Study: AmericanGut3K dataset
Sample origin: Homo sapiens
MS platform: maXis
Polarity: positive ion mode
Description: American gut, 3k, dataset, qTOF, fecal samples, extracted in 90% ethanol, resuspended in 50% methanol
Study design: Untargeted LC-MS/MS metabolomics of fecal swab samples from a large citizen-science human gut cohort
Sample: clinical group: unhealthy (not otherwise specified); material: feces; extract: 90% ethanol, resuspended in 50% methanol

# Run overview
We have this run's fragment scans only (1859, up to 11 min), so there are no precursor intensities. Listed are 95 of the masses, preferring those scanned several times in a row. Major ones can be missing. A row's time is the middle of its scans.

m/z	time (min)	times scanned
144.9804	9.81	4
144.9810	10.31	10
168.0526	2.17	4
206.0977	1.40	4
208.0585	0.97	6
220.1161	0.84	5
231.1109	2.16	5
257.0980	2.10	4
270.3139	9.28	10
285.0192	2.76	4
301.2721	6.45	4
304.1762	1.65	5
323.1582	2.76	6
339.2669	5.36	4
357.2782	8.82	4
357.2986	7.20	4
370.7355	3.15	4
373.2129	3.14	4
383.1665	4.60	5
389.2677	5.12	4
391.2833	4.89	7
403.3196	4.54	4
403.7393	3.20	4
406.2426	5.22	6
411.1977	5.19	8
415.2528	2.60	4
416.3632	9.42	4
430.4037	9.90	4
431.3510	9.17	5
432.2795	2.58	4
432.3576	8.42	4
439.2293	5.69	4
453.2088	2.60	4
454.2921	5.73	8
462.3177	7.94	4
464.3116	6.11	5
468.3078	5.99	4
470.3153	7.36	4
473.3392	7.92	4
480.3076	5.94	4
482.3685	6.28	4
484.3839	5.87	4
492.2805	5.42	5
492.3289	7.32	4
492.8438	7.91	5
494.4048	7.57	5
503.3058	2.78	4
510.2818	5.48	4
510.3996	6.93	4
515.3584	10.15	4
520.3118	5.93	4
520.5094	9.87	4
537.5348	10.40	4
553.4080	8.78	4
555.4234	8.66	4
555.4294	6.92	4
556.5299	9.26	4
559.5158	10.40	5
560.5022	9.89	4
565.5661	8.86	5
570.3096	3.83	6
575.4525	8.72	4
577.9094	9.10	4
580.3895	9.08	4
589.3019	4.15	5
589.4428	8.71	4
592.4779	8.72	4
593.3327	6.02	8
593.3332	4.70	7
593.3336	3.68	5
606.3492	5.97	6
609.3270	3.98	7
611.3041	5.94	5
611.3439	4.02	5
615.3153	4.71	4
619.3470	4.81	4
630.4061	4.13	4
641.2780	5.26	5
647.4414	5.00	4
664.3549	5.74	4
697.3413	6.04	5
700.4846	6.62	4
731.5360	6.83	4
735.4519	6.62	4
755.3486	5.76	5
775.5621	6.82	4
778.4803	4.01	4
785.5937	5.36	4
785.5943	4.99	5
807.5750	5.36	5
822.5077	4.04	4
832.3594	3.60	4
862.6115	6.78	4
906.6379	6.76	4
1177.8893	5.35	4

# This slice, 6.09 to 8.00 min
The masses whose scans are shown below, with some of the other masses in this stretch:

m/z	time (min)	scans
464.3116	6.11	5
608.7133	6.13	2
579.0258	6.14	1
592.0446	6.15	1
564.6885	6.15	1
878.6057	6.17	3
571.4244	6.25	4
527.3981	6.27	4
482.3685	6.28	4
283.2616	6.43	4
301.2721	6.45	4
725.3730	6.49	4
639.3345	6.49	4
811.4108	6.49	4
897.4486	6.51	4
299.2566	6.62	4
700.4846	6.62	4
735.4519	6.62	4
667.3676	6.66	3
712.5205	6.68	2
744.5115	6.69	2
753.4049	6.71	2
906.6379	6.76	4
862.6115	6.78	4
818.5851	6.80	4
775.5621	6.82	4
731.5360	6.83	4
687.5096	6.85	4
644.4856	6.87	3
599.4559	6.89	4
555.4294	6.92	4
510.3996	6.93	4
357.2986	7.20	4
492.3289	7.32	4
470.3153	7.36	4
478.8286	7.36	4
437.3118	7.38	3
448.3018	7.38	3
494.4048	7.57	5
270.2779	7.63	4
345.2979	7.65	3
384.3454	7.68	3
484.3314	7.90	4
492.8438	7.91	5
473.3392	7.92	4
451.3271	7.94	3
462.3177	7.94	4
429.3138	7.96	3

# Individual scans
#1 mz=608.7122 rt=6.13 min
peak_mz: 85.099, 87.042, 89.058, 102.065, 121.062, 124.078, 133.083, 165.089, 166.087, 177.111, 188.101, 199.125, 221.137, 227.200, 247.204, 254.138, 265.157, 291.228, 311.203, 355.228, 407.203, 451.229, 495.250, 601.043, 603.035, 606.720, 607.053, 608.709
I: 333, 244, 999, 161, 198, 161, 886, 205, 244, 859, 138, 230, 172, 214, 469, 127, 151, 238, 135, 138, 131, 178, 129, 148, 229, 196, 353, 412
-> By mass alone: 89.058 C4H9O2+, 87.042 C4H7O2+, 85.099 C6H13+. Possible markers: 89.058 (polyethylene glycol unit).

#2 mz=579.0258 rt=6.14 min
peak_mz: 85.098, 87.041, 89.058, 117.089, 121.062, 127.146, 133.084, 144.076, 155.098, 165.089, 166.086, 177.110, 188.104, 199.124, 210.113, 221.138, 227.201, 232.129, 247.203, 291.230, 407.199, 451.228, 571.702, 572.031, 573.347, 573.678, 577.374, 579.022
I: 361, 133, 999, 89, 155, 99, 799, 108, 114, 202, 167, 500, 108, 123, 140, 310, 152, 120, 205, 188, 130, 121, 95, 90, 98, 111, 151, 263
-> By mass alone: 127.146 C9H19+, 89.058 C4H9O2+. Possible markers: 89.058 (polyethylene glycol unit).

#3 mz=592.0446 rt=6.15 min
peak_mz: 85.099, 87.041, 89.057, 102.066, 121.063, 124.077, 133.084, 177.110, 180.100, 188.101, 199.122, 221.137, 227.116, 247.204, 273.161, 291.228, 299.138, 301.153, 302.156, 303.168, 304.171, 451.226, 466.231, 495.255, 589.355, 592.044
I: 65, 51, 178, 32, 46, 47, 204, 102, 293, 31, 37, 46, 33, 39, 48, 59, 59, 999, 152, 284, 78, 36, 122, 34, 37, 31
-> By mass alone: 89.057 C4H9O2+, 85.099 C6H13+. Possible markers: 89.057 (polyethylene glycol unit).

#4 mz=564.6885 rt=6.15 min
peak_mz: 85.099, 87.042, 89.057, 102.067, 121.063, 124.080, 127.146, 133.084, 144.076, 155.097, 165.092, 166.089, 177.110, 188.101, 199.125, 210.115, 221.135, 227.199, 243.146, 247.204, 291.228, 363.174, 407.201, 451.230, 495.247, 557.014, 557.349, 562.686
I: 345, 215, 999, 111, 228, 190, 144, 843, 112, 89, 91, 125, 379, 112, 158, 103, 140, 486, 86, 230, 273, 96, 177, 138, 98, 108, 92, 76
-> By mass alone: 127.146 C9H19+, 89.057 C4H9O2+, 87.042 C4H7O2+. Possible markers: 89.057 (polyethylene glycol unit).

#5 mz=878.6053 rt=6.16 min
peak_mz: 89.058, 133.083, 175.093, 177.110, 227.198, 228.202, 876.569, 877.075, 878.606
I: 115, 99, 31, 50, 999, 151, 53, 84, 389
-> [M+NH4]+ of C42H84O17; probably CCCCCCCCCCCC(=O)OCCOCCOCCOCCOCCOCCOCCOCCOCCOCCOCCOCCOCCOCCOCCO or a near isomer. Likely class: Fatty Acyls.
Peaks: 89.058: C4H9O2+; 133.083: C6H13O3+; 177.110: C8H17O4+; 227.198: C14H27O2+; 878.606: C42H88NO17+ precursor

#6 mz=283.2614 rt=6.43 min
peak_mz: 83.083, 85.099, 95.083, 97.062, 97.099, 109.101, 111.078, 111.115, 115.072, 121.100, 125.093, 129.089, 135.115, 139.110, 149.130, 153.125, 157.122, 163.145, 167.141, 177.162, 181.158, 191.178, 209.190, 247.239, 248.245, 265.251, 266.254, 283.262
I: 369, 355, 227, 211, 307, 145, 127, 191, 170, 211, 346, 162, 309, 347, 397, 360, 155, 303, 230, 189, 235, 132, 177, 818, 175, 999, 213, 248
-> Ion formula C18H35O2+; adduct and structure open.
Peaks: 85.099: C6H13+; 95.083: C7H11+; 97.099: C7H13+; 109.101: C8H13+; 111.078: C7H11O+; 111.115: C8H15+; 121.100: C9H13+; 125.093: C8H13O+; 129.089: C7H13O2+; 135.115: C10H15+; 139.110: C9H15O+; 149.130: C11H17+; 153.125: C10H17O+; 157.122: C9H17O2+; 167.141: C11H19O+; 181.158: C12H21O+; 209.190: C14H25O+ (loss of C4H10O); 247.239: C18H31+ (loss of 2 H2O); 265.251: C18H33O+ (loss of H2O); 283.262: C18H35O2+ precursor

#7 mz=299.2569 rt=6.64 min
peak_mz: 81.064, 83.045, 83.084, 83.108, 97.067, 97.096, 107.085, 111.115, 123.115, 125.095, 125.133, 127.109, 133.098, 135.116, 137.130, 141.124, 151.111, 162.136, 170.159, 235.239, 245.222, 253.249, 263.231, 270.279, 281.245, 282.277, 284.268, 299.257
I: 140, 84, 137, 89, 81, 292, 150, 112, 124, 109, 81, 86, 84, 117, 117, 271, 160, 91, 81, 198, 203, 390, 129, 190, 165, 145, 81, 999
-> Ion formula C18H35O3+; adduct and structure open.

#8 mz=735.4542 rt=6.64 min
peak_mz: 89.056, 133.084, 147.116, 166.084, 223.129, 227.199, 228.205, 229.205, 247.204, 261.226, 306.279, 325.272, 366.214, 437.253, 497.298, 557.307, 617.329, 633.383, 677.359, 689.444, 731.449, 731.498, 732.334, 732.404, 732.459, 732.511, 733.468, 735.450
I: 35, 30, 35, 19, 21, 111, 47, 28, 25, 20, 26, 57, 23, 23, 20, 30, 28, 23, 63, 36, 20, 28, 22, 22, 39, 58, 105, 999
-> Best ion formula, uncertain: C35H68NaO14+. This ion alone may not settle the call.
Peaks: 133.084: C6H13O3+; 147.116: C11H15+; 227.199: C14H27O2+; 247.204: C17H27O+; 325.272: C20H37O3+; 497.298: C25H46NaO8+; 557.307: C25H49O13+; 633.383: C32H57O12+; 677.359: C31H58NaO14+ (loss of C4H10); 689.444: C34H66NaO12+ (loss of CH2O2); 735.450: C35H68NaO14+ precursor

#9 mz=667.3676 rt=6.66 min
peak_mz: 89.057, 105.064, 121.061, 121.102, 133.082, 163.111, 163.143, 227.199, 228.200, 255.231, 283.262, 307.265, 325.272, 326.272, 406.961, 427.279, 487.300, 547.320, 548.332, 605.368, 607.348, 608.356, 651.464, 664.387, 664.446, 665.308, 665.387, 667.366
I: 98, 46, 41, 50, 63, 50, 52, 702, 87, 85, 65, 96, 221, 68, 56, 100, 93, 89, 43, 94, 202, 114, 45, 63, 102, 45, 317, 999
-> Losses from the precursor: C6H12O6 to 487.300. By mass alone: 121.102 C9H13+, 89.057 C4H9O2+.

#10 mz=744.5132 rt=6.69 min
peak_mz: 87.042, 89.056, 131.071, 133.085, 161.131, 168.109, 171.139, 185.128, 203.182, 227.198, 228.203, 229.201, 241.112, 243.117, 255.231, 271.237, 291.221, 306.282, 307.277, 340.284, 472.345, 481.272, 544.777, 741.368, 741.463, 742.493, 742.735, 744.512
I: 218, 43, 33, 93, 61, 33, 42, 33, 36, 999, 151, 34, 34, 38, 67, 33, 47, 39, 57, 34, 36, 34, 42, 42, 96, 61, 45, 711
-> By mass alone: 161.131 C12H17+, 87.042 C4H7O2+.

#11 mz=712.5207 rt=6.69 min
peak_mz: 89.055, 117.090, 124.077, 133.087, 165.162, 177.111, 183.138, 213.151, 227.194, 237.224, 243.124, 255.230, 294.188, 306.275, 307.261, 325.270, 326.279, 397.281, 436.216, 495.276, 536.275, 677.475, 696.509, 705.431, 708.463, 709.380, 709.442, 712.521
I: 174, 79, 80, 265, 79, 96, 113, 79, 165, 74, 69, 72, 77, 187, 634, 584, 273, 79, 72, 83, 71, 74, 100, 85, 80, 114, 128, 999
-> Best ion formula, uncertain: C36H74NO12+. This scan alone may not settle the call.
Peaks: 117.090: C6H13O2+; 165.162: C12H21+; 177.111: C8H17O4+; 183.138: C11H19O2+; 255.230: C16H31O2+; 294.188: C13H28NO6+; 306.275: C20H36NO+; 307.261: C20H35O2+; 325.270: C20H37O3+; 326.279: C23H36N+; 677.475: C36H69O11+ (loss of H2O + NH3); 712.521: C36H74NO12+ precursor

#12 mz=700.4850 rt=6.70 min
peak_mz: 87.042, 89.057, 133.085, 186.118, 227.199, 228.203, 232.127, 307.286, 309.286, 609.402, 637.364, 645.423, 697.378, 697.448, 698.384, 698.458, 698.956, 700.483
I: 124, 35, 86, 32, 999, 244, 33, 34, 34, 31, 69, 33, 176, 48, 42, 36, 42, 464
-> [M+NH4]+ of C34H66O13; probably CCCCCCCCCCCC(=O)OCCOCCOCCOCCOCCOCCOCCOCCOCCOCCOC(C)=O or a near isomer. Likely class: Fatty Acyls.
Peaks: 87.042: C4H7O2+; 133.085: C6H13O3+; 227.199: C14H27O2+; 700.483: C34H70NO13+ precursor

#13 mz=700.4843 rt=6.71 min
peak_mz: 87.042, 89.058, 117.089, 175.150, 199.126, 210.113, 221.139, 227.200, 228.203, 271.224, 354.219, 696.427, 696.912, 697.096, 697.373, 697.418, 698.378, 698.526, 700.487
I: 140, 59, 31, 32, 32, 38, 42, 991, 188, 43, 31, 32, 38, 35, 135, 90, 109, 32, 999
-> By mass alone: 89.058 C4H9O2+, 87.042 C4H7O2+.

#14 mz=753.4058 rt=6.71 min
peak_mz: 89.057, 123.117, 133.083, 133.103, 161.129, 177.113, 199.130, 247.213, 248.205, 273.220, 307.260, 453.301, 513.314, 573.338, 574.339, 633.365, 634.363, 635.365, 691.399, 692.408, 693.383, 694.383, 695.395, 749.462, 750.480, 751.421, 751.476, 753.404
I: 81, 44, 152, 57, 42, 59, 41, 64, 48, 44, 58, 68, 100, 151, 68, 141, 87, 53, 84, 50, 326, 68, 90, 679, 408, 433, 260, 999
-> Losses from the precursor: C2H4O2 to 693.383, C6H12O6 to 573.338. By mass alone: 123.117 C9H15+.

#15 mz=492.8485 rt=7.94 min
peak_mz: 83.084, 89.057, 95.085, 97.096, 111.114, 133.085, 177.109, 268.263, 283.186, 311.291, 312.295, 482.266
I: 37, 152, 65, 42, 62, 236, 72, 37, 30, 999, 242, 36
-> By mass alone: 111.114 C8H15+, 95.085 C7H11+, 89.057 C4H9O2+. Possible markers: 89.057 (polyethylene glycol unit).

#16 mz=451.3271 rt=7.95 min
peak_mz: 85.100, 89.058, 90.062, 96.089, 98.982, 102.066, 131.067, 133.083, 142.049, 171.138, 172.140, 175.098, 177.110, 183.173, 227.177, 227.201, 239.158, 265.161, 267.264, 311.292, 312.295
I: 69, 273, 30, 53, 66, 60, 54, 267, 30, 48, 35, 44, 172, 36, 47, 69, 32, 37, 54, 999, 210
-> By mass alone: 89.058 C4H9O2+, 85.100 C6H13+. Possible markers: 89.058 (polyethylene glycol unit).

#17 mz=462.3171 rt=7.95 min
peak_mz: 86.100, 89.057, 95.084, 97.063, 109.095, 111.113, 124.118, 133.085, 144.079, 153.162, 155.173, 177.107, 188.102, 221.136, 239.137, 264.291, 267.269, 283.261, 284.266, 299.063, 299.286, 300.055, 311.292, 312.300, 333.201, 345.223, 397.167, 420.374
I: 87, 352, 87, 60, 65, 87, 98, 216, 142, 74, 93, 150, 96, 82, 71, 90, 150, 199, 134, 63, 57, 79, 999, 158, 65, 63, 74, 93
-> Best ion formula, uncertain: C27H44NO5+. This scan alone may not settle the call.
Peaks: 95.084: C7H11+; 97.063: C6H9O+; 153.162: C11H21+; 283.261: C18H35O2+; 311.292: C20H39O2+; 333.201: C20H29O4+
Candidates for C27H40O5 [M+NH4]+, with the chance of each: Nummularogenin, CC1CCC2(OC1)OC1CC3C4CCC5CC(O)C(=O)CC5(C)C4CC(=O)C3(C)C1C2C, p=0.11; CC1CCC2(OC1)OC1CC3C4CCC5CC(O)CCC5(C)C4C(=O)C(=O)C3(C)C1C2C, p=0.08; CC1COC2(OC3CC4C5CCC6CC(O)CCC6(C)C5CC(=O)C4(C)C3C2C)C(=O)C1, p=0.07; Kammogenin, CC1CCC2(OC1)OC1CC3C4CC=C5CC(O)C(O)CC5(C)C4CC(=O)C3(C)C1C2C, p=0.06; CC1CCC2(OC1)OC1CC3C4CCC5=CC(O)C(O)CC5(C)C4CC(=O)C3(C)C1C2C, p=0.04; other, p=0.64

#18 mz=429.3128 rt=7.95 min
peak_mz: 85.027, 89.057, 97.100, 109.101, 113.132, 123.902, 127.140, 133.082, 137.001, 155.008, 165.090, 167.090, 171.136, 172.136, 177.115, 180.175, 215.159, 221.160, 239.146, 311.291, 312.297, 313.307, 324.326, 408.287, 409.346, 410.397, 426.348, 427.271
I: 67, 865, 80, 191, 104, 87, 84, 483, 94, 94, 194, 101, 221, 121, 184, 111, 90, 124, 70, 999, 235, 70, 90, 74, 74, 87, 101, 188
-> By mass alone: 113.132 C8H17+, 109.101 C8H13+, 97.100 C7H13+, 89.057 C4H9O2+. Possible markers: 89.057 (polyethylene glycol unit).

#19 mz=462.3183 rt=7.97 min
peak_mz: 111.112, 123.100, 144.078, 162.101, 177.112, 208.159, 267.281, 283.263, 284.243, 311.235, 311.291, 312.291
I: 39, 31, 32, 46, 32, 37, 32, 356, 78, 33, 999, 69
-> Best ion formula, uncertain: C27H44NO5+. This scan alone may not settle the call.
Peaks: 283.263: C18H35O2+; 311.291: C20H39O2+
Candidates for C27H40O5 [M+NH4]+, with the chance of each: CC1CCC2(OC1)OC1CC3C4CCC5CC(O)CCC5(C)C4C(=O)C(=O)C3(C)C1C2C, p=0.11; Nummularogenin, CC1CCC2(OC1)OC1CC3C4CCC5CC(O)C(=O)CC5(C)C4CC(=O)C3(C)C1C2C, p=0.10; CC1COC2(OC3CC4C5CCC6CC(O)CCC6(C)C5CC(=O)C4(C)C3C2C)C(=O)C1, p=0.09; CC1CCC2(OC1)OC1CC3C4CCC5=CC(O)C(O)CC5(C)C4CC(=O)C3(C)C1C2C, p=0.03; other, p=0.67

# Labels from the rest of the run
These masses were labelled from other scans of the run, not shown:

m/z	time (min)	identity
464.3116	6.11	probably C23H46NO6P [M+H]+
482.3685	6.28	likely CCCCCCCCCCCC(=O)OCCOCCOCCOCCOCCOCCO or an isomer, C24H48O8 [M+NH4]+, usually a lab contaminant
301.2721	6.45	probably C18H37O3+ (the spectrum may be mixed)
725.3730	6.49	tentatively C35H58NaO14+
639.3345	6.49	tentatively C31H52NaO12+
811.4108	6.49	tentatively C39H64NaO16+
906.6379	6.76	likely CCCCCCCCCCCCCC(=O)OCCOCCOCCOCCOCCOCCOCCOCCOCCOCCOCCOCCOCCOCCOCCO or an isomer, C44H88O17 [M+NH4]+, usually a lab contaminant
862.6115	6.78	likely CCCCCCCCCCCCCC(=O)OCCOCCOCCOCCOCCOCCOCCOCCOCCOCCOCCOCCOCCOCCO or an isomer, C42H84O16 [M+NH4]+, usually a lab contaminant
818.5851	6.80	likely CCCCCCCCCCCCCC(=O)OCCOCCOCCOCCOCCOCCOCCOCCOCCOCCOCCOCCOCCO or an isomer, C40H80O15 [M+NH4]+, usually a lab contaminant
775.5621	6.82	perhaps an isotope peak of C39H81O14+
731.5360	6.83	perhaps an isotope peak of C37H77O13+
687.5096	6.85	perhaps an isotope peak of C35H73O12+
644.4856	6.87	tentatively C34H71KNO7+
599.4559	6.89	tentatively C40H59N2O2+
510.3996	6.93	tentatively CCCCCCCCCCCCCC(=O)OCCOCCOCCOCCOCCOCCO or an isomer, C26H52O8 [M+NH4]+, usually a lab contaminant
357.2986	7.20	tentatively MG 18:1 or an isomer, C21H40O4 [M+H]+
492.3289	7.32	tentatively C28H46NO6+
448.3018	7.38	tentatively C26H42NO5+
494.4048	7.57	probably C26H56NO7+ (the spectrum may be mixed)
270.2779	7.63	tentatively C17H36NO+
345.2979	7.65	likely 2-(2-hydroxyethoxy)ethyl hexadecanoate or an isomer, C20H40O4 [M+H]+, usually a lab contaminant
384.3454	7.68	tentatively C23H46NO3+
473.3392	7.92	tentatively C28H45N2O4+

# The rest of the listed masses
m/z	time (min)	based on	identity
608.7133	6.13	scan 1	unassigned
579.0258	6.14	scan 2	unassigned
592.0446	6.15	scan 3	unassigned
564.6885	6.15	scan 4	unassigned
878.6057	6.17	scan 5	likely CCCCCCCCCCCC(=O)OCCOCCOCCOCCOCCOCCOCCOCCOCCOCCOCCOCCOCCOCCOCCO or an isomer, C42H84O17 [M+NH4]+, usually a lab contaminant
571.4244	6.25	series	likely an ethoxylated polymer, in a series with steps of C2H4O
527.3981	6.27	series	likely an ethoxylated polymer, in a series with steps of C2H4O
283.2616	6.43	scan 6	C18H35O2+
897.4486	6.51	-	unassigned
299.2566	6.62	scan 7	probably C18H35O3+
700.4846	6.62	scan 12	likely CCCCCCCCCCCC(=O)OCCOCCOCCOCCOCCOCCOCCOCCOCCOCCOC(C)=O or an isomer, C34H66O13 [M+NH4]+, usually a lab contaminant
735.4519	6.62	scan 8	tentatively C35H68NaO14+, in a PEG-type series, so probably a contaminant
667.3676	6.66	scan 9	unassigned
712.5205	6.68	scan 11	tentatively C36H74NO12+
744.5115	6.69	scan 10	unassigned
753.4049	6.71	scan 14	unassigned
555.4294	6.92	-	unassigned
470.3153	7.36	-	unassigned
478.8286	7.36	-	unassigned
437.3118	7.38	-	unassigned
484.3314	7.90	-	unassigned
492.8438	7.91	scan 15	unassigned
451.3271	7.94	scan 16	unassigned
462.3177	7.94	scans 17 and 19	tentatively C27H44NO5+
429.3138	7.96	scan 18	unassigned